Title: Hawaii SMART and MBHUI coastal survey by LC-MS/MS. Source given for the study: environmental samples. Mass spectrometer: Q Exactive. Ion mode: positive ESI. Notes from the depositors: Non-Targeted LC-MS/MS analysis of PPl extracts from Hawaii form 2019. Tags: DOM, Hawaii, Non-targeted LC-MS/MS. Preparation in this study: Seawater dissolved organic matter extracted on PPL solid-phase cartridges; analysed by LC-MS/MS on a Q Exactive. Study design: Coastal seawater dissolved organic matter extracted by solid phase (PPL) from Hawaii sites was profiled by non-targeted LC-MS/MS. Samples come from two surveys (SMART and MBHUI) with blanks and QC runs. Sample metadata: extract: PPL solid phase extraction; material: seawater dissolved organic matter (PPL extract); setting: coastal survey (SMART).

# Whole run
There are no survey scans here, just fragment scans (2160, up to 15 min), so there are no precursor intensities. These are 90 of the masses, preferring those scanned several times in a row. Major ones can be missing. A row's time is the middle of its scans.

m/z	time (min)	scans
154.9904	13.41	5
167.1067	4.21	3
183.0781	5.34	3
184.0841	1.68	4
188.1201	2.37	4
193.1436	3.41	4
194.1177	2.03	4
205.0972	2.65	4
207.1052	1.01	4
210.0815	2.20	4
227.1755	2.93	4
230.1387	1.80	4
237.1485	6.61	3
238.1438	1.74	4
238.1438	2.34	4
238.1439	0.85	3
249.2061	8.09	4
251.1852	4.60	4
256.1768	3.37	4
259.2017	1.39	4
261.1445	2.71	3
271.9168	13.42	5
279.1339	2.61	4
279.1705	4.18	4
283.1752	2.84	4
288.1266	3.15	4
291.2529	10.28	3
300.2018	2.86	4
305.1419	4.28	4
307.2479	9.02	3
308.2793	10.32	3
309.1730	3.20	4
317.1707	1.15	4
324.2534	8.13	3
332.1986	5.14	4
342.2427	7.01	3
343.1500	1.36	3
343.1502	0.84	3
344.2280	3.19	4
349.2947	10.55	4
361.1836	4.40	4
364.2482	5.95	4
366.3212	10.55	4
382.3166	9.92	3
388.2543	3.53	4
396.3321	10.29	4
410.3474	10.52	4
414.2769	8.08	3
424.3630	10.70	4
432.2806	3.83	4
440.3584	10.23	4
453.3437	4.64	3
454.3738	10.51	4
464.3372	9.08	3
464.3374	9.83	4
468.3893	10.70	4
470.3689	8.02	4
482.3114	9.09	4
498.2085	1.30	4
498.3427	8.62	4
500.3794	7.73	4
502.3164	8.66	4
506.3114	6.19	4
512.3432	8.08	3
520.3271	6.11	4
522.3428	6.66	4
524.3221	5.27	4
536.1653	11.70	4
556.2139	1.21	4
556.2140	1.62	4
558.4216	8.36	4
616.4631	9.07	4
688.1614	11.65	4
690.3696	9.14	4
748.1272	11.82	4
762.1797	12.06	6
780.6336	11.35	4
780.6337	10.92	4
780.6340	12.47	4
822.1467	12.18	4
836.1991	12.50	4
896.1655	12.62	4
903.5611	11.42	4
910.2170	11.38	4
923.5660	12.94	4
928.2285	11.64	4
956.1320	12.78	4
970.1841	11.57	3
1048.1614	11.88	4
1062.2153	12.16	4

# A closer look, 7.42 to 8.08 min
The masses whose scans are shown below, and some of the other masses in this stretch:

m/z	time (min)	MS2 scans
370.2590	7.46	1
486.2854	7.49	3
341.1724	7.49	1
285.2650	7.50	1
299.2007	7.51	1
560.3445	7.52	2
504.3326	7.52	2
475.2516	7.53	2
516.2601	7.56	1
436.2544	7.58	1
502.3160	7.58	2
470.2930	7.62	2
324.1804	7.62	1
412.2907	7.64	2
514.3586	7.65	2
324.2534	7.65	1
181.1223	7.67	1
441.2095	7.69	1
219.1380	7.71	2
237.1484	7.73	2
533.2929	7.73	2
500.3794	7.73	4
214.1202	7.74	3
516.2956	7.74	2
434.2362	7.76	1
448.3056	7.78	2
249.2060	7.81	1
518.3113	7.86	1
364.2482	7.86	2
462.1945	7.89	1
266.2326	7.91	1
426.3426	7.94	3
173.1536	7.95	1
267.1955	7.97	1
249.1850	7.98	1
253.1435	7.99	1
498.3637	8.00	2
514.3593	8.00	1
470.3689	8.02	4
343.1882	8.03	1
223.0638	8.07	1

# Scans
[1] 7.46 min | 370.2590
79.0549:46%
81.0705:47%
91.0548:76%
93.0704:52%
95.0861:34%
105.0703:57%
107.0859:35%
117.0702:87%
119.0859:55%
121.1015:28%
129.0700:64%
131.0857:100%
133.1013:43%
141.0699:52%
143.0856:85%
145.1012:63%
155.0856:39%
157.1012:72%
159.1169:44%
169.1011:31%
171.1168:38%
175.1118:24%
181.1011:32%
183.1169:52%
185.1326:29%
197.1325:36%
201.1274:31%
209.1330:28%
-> Ion formula C20H36NO5+; adduct and structure open.
Annotated peaks:
- 79.0549 C6H7+
- 81.0705 C6H9+
- 91.0548 C7H7+
- 93.0704 C7H9+
- 95.0861 C7H11+
- 105.0703 C8H9+
- 107.0859 C8H11+
- 117.0702 C9H9+
- 119.0859 C9H11+
- 121.1015 C9H13+
- 129.0700 C10H9+
- 131.0857 C10H11+
- 133.1013 C10H13+
- 141.0699 C11H9+
- 143.0856 C11H11+
- 145.1012 C11H13+
- 155.0856 C12H11+
- 157.1012 C12H13+
- 159.1169 C12H15+
- 169.1011 C13H13+
- 171.1168 C13H15+
- 175.1118 C12H15O+
- 181.1011 C14H13+
- 183.1169 C14H15+
- 185.1326 C14H17+
- 197.1325 C15H17+
- 201.1274 C14H17O+

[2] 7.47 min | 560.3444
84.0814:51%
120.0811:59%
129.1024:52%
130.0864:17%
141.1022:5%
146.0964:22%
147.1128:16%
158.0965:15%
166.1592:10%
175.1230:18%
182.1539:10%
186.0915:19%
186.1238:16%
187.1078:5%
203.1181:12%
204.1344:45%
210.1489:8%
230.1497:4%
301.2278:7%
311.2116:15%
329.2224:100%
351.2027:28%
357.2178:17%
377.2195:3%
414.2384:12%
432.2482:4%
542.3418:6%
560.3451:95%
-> Ion formula C29H46N5O6+; adduct and structure open.
Annotated peaks:
- 84.0814 C5H10N+
- 120.0811 C8H10N+
- 129.1024 C6H13N2O+
- 130.0864 C6H12NO2+
- 141.1022 C7H13N2O+
- 146.0964 C10H12N+
- 147.1128 C6H15N2O2+
- 158.0965 C11H12N+
- 166.1592 C11H20N+
- 175.1230 C11H15N2+
- 182.1539 C11H20NO+
- 186.0915 C12H12NO+
- 186.1238 C8H16N3O2+
- 187.1078 C8H15N2O3+
- 203.1181 C12H15N2O+
- 204.1344 C8H18N3O3+
- 210.1489 C12H20NO2+
- 230.1497 C10H20N3O3+
- 301.2278 C19H29N2O+
- 311.2116 C20H27N2O+
- 329.2224 C20H29N2O2+
- 351.2027 C17H27N4O4+
- 357.2178 C21H29N2O3+
- 414.2384 C23H32N3O4+
- 560.3451 C29H46N5O6+ precursor

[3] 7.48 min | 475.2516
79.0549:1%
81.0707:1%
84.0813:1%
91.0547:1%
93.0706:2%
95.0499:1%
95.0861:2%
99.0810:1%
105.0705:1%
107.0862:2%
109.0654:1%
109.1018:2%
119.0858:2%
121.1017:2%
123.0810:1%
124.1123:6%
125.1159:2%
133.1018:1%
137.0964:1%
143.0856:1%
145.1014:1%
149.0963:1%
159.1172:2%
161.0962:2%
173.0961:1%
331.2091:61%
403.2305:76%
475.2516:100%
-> Likely formula C21H40O10 ([M+Na]+, ion C21H40NaO10+).
Annotated peaks:
- 331.2091 C15H32NaO6+
- 403.2305 C18H36NaO8+ (C3H4O2 lost)
- 475.2516 C21H40NaO10+ precursor

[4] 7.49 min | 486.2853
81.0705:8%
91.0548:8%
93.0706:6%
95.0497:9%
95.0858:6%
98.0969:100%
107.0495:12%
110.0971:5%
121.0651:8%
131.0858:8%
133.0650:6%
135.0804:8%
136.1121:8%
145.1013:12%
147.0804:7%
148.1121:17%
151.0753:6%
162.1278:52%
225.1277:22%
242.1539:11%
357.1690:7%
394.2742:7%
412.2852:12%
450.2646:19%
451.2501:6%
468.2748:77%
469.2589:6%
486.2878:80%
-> Ion formula C28H40NO6+; adduct and structure open.
Annotated peaks:
- 81.0705 C6H9+
- 91.0548 C7H7+
- 93.0706 C7H9+
- 95.0497 C6H7O+
- 95.0858 C7H11+
- 98.0969 C6H12N+
- 107.0495 C7H7O+
- 110.0971 C7H12N+
- 121.0651 C8H9O+
- 131.0858 C10H11+
- 133.0650 C9H9O+
- 135.0804 C9H11O+
- 136.1121 C9H14N+
- 145.1013 C11H13+
- 147.0804 C10H11O+
- 148.1121 C10H14N+
- 151.0753 C9H11O2+
- 162.1278 C11H16N+
- 225.1277 C16H17O+
- 242.1539 C16H20NO+
- 394.2742 C26H36NO2+ (C2H4O4 lost)
- 412.2852 C26H38NO3+ (C2H2O3 lost)
- 450.2646 C28H36NO4+ (2 H2O lost)
- 451.2501 C28H35O5+ (H2O + NH3 lost)
- 468.2748 C28H38NO5+ (H2O lost)
- 469.2589 C28H37O6+ (NH3 lost)
- 486.2878 C28H40NO6+ precursor

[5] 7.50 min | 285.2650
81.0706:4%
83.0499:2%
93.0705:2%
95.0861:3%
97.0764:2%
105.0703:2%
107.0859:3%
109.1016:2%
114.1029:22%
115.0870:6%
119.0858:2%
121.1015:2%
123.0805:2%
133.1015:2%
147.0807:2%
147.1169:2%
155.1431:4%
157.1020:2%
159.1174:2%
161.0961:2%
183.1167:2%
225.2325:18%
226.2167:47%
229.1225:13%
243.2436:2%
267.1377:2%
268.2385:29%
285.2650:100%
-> Likely formula C15H32N4O ([M+H]+, ion C15H33N4O+).
Annotated peaks:
- 81.0706 C6H9+
- 83.0499 C5H7O+
- 95.0861 C7H11+
- 97.0764 C5H9N2+
- 107.0859 C8H11+
- 109.1016 C8H13+
- 114.1029 C5H12N3+
- 115.0870 C5H11N2O+
- 119.0858 C9H11+
- 121.1015 C9H13+
- 133.1015 C10H13+
- 155.1431 C10H19O+
- 225.2325 C14H29N2+ (CH4N2O lost)
- 226.2167 C14H28NO+ (CH5N3 lost)
- 243.2436 C14H31N2O+ (CH2N2 lost)
- 268.2385 C15H30N3O+ (NH3 lost)
- 285.2650 C15H33N4O+ precursor

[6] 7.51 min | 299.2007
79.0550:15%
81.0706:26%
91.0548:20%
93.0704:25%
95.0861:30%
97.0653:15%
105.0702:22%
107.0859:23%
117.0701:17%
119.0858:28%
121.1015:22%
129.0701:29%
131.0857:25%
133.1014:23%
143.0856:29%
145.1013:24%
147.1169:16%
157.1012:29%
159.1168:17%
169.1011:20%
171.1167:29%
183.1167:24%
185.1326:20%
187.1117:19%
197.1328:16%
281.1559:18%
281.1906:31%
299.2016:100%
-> Ion formula C20H27O2+; adduct and structure open.
Annotated peaks:
- 79.0550 C6H7+
- 81.0706 C6H9+
- 91.0548 C7H7+
- 93.0704 C7H9+
- 95.0861 C7H11+
- 97.0653 C6H9O+
- 105.0702 C8H9+
- 107.0859 C8H11+
- 117.0701 C9H9+
- 119.0858 C9H11+
- 121.1015 C9H13+
- 129.0701 C10H9+
- 131.0857 C10H11+
- 133.1014 C10H13+
- 143.0856 C11H11+
- 145.1013 C11H13+
- 147.1169 C11H15+
- 157.1012 C12H13+
- 159.1168 C12H15+
- 169.1011 C13H13+
- 171.1167 C13H15+
- 183.1167 C14H15+
- 185.1326 C14H17+
- 187.1117 C13H15O+
- 197.1328 C15H17+
- 281.1906 C20H25O+ (H2O lost)
- 299.2016 C20H27O2+ precursor

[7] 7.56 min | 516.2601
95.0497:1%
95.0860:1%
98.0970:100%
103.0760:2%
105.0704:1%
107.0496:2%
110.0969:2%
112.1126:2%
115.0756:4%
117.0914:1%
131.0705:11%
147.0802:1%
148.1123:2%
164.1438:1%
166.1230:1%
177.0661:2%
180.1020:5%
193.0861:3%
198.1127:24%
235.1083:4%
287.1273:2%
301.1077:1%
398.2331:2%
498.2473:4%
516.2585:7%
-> Fragments with one fitting formula: 131.0705 C6H11O3+, 98.0970 C6H12N+.

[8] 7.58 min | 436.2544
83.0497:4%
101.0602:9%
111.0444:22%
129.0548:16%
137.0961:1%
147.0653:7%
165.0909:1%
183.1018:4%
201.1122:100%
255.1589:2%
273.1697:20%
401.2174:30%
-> Ion formula C20H38NO9+; adduct and structure open.
Annotated peaks:
- 101.0602 C5H9O2+
- 111.0444 C6H7O2+
- 129.0548 C6H9O3+
- 147.0653 C6H11O4+
- 201.1122 C10H17O4+
- 273.1697 C14H25O5+
- 401.2174 C20H33O8+ (H2O + NH3 lost)

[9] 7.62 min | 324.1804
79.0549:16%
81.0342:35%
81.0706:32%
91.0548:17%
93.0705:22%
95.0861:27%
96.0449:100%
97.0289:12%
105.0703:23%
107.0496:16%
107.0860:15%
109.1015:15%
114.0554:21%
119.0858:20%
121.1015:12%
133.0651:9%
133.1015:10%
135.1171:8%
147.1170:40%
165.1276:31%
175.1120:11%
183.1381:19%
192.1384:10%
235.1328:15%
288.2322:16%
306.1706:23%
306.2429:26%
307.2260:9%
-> Best ion formula, uncertain: C17H26NO5+.
Annotated peaks:
- 79.0549 C6H7+
- 81.0342 C5H5O+
- 81.0706 C6H9+
- 91.0548 C7H7+
- 93.0705 C7H9+
- 95.0861 C7H11+
- 96.0449 C5H6NO+
- 97.0289 C5H5O2+
- 105.0703 C8H9+
- 107.0496 C7H7O+
- 107.0860 C8H11+
- 109.1015 C8H13+
- 114.0554 C5H8NO2+
- 119.0858 C9H11+
- 121.1015 C9H13+
- 133.0651 C9H9O+
- 133.1015 C10H13+
- 135.1171 C10H15+
- 147.1170 C11H15+
- 165.1276 C11H17O+
- 175.1120 C12H15O+
- 183.1381 C11H19O2+
- 192.1384 C12H18NO+
- 235.1328 C14H19O3+ (C3H7NO2 lost)
- 306.1706 C17H24NO4+ (H2O lost)
Candidates for C17H25NO5 [M+H]+, with the chance of each:
- CCCCCC=CC=CC=CC(=O)C1(O)C(=O)NC(CO)C1O (0.07)
- 5-hydroxy-9-methylstreptimidone, CC=CC(C)=CC(C)(O)C(=O)CC(O)CC1CC(=O)N=C(O)C1 (0.04)
- not listed (0.89)

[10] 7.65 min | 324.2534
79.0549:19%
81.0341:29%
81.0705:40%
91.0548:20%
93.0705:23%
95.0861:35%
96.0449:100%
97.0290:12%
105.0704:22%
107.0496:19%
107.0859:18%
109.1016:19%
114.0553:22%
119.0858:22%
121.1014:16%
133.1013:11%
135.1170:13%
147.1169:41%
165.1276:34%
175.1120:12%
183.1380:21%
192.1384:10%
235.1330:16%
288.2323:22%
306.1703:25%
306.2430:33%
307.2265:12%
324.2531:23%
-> Ion formula C19H34NO3+; adduct and structure open.
Annotated peaks:
- 79.0549 C6H7+
- 81.0341 C5H5O+
- 81.0705 C6H9+
- 91.0548 C7H7+
- 93.0705 C7H9+
- 95.0861 C7H11+
- 96.0449 C5H6NO+
- 97.0290 C5H5O2+
- 105.0704 C8H9+
- 107.0496 C7H7O+
- 107.0859 C8H11+
- 109.1016 C8H13+
- 114.0553 C5H8NO2+
- 119.0858 C9H11+
- 121.1014 C9H13+
- 133.1013 C10H13+
- 135.1170 C10H15+
- 147.1169 C11H15+
- 165.1276 C11H17O+
- 175.1120 C12H15O+
- 183.1380 C11H19O2+
- 192.1384 C12H18NO+
- 288.2323 C19H30NO+ (2 H2O lost)
- 306.2430 C19H32NO2+ (H2O lost)
- 307.2265 C19H31O3+ (NH3 lost)
- 324.2531 C19H34NO3+ precursor

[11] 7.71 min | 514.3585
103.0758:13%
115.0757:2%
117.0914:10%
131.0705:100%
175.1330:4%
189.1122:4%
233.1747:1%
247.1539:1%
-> Likely formula C24H48O10 ([M+NH4]+, ion C24H52NO10+).
Annotated peaks:
- 103.0758 C5H11O2+
- 117.0914 C6H13O2+
- 131.0705 C6H11O3+
- 175.1330 C9H19O3+
Candidates for C24H48O10 [M+NH4]+, with the chance of each:
- CC(O)COC(C)COC(C)COC(C)COC(C)COC(C)COC(C)COC(C)C(=O)O (in silico) (0.13)
- CC(O)COC(C)COC(C)COC(C)COC(C)COC(C)COC(C)COCCC(=O)O (0.10)
- CC(O)COC(C)COC(C)COC(C)C(=O)OC(C)COC(C)COC(C)COC(C)CO (0.04)
- not listed (0.73)

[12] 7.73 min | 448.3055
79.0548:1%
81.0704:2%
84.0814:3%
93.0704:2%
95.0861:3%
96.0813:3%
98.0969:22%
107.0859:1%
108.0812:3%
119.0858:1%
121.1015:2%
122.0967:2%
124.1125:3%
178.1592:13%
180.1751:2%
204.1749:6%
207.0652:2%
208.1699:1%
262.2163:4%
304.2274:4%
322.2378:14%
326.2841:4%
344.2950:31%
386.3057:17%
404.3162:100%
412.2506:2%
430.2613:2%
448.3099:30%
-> Ion formula C26H42NO5+; adduct and structure open.
Annotated peaks:
- 98.0969 C6H12N+
- 178.1592 C12H20N+
- 204.1749 C14H22N+
- 304.2274 C19H30NO2+
- 322.2378 C19H32NO3+
- 344.2950 C23H38NO+
- 386.3057 C25H40NO2+ (CH2O3 lost)
- 404.3162 C25H42NO3+ (CO2 lost)
- 448.3099 C26H42NO5+ precursor

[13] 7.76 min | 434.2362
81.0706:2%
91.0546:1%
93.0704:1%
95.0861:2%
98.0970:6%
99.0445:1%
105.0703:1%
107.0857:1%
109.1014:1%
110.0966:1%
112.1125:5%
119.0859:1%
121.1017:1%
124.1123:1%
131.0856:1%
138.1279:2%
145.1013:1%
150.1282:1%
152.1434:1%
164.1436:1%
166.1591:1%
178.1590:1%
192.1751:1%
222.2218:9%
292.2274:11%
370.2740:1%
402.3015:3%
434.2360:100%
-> Candidate ion formulas, none certain: C24H36NO4S+ 0.83. Top candidate: [M+H]+ of C24H35NO4S. If C24H36NO4S+: assigned ions: 370.2740 C24H36NO2+, 292.2274 C18H30NO2+, 222.2218 C15H28N+, 192.1751 C13H22N+, 178.1590 C12H20N+, 166.1591 C11H20N+, 164.1436 C11H18N+, 152.1434 C10H18N+, 150.1282 C10H16N+, 145.1013 C11H13+, 138.1279 C9H16N+, 131.0856 C10H11+, 124.1123 C8H14N+, 121.1017 C9H13+, 119.0859 C9H11+, 112.1125 C7H14N+, 110.0966 C7H12N+, 109.1014 C8H13+, 107.0857 C8H11+, 105.0703 C8H9+, 99.0445 C5H7O2+, 98.0970 C6H12N+, 95.0861 C7H11+, 93.0704 C7H9+, 91.0546 C7H7+, 81.0706 C6H9+.

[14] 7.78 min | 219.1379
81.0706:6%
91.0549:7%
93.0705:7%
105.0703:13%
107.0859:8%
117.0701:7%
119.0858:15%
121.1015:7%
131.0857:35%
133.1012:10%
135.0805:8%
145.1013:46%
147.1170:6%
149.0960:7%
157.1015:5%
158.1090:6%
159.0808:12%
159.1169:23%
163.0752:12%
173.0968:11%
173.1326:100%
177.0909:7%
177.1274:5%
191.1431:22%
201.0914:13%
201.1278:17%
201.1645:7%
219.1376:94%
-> Ion formula C14H19O2+; adduct and structure open.
Annotated peaks:
- 81.0706 C6H9+
- 91.0549 C7H7+
- 93.0705 C7H9+
- 105.0703 C8H9+
- 107.0859 C8H11+
- 117.0701 C9H9+
- 119.0858 C9H11+
- 121.1015 C9H13+ (C5H6O2 lost)
- 131.0857 C10H11+ (C4H8O2 lost)
- 133.1012 C10H13+ (C4H6O2 lost)
- 135.0805 C9H11O+ (C5H8O lost)
- 145.1013 C11H13+ (C3H6O2 lost)
- 147.1170 C11H15+ (C3H4O2 lost)
- 149.0960 C10H13O+ (C4H6O lost)
- 157.1015 C12H13+ (C2H6O2 lost)
- 159.0808 C11H11O+ (C3H8O lost)
- 159.1169 C12H15+ (C2H4O2 lost)
- 163.0752 C10H11O2+ (C4H8 lost)
- 173.0968 C12H13O+ (C2H6O lost)
- 173.1326 C13H17+ (CH2O2 lost)
- 177.0909 C11H13O2+ (C3H6 lost)
- 177.1274 C12H17O+ (C2H2O lost)
- 191.1431 C13H19O+ (CO lost)
- 201.1278 C14H17O+ (H2O lost)
- 219.1376 C14H19O2+ precursor

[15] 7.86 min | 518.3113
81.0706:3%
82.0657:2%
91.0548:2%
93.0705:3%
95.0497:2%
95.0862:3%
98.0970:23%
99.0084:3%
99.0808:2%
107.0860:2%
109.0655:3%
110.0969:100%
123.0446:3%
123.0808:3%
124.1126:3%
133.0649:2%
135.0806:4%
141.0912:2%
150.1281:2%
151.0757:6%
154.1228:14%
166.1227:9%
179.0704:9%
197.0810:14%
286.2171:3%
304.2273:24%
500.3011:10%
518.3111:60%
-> Best ion formula, uncertain: C29H44NO7+.
Annotated peaks:
- 98.0970 C6H12N+
- 110.0969 C7H12N+
- 135.0806 C9H11O+
- 151.0757 C9H11O2+
- 154.1228 C9H16NO+
- 166.1227 C10H16NO+
- 179.0704 C10H11O3+
- 197.0810 C10H13O4+
- 304.2273 C19H30NO2+
- 500.3011 C29H42NO6+ (H2O lost)
- 518.3111 C29H44NO7+ precursor

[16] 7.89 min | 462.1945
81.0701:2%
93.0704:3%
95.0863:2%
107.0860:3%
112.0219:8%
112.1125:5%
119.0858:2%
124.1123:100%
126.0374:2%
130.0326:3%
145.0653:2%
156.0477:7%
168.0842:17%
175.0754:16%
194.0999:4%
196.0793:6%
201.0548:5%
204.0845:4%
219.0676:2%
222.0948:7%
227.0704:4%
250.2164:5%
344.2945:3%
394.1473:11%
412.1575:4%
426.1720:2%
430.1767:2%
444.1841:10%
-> Candidate ion formulas, none certain: C24H32NO6S+ 0.88. If C24H32NO6S+: assigned ions: 444.1841 C24H30NO5S+, 412.1575 C23H26NO4S+, 394.1473 C23H24NO3S+, 250.2164 C16H28NO+, 222.0948 C12H16NOS+, 201.0548 C12H9O3+, 196.0793 C10H14NOS+, 175.0754 C11H11O2+, 168.0842 C9H14NS+, 156.0477 C7H10NOS+, 124.1123 C8H14N+, 112.1125 C7H14N+, 112.0219 C5H6NS+.

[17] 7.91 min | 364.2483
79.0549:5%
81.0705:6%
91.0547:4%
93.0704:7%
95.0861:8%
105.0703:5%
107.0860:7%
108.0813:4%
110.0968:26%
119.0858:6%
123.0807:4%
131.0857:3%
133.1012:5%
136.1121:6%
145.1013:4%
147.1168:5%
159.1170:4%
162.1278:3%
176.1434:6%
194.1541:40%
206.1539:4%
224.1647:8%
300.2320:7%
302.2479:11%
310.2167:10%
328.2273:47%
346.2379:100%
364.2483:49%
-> Ion formula C21H34NO4+; adduct and structure open. A better scan would help confirm this.
Annotated peaks:
- 79.0549 C6H7+
- 81.0705 C6H9+
- 91.0547 C7H7+
- 93.0704 C7H9+
- 95.0861 C7H11+
- 105.0703 C8H9+
- 107.0860 C8H11+
- 108.0813 C7H10N+
- 110.0968 C7H12N+
- 119.0858 C9H11+
- 133.1012 C10H13+
- 136.1121 C9H14N+
- 145.1013 C11H13+
- 147.1168 C11H15+
- 176.1434 C12H18N+
- 194.1541 C12H20NO+
- 206.1539 C13H20NO+
- 224.1647 C13H22NO2+
- 300.2320 C20H30NO+ (CH2O2 + H2O lost)
- 302.2479 C20H32NO+ (CH2O3 lost)
- 310.2167 C21H28NO+ (3 H2O lost)
- 328.2273 C21H30NO2+ (2 H2O lost)
- 346.2379 C21H32NO3+ (H2O lost)
- 364.2483 C21H34NO4+ precursor

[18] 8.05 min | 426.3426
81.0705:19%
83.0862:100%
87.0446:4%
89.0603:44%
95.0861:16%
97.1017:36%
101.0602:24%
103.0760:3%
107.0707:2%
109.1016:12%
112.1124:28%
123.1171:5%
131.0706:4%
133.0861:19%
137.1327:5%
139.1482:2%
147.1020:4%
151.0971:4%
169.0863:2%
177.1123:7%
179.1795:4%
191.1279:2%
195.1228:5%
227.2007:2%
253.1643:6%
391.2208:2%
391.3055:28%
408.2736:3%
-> Best ion formula, uncertain: C21H48NO7+.
Annotated peaks:
- 81.0705 C6H9+
- 83.0862 C6H11+
- 87.0446 C4H7O2+
- 89.0603 C4H9O2+
- 95.0861 C7H11+
- 97.1017 C7H13+
- 101.0602 C5H9O2+
- 109.1016 C8H13+
- 123.1171 C9H15+
- 133.0861 C6H13O3+
- 137.1327 C10H17+
- 151.0971 C6H15O4+
- 177.1123 C8H17O4+
- 179.1795 C13H23+
- 195.1228 C8H19O5+
- 253.1643 C11H25O6+
- 391.3055 C21H43O6+ (H2O + NH3 lost)

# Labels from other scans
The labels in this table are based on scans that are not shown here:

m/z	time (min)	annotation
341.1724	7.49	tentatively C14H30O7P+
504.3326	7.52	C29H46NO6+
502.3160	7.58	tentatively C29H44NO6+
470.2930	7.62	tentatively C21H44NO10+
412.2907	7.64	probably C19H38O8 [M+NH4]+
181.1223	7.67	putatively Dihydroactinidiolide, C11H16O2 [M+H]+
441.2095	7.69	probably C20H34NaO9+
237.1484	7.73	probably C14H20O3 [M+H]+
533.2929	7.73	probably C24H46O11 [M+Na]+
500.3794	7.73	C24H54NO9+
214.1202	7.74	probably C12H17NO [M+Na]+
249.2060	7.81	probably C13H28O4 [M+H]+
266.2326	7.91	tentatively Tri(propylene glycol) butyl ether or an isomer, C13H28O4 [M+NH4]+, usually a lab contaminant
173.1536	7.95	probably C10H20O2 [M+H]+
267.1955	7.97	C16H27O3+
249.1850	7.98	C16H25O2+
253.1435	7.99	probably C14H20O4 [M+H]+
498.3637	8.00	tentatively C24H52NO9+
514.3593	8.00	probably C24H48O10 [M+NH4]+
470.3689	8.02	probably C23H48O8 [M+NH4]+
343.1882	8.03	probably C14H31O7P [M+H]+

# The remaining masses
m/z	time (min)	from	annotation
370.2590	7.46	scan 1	C20H36NO5+
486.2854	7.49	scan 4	C28H40NO6+
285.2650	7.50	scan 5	probably C15H32N4O [M+H]+
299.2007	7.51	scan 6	C20H27O2+
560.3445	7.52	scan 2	C29H46N5O6+
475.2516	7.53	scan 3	probably C21H40O10 [M+Na]+
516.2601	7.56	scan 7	unknown
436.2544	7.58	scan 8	C20H38NO9+
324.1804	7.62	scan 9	tentatively C17H26NO5+
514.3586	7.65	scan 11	probably C24H48O10 [M+NH4]+
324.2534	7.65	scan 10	C19H34NO3+
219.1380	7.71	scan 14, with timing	probably [M+H-H2O]+ of the molecule that gives 237.1484 (C14H20O3)
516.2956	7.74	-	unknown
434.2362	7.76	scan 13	unknown
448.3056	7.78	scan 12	C26H42NO5+
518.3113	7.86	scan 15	tentatively C29H44NO7+
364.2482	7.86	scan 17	probably C21H34NO4+
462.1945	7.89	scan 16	unknown
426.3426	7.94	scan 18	tentatively C21H48NO7+
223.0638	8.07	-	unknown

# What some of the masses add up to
- At 7.73 min, 2 masses probably come from one molecule, C14H20O3: 237.1484 [M+H]+ and 219.1380 [M+H-H2O]+.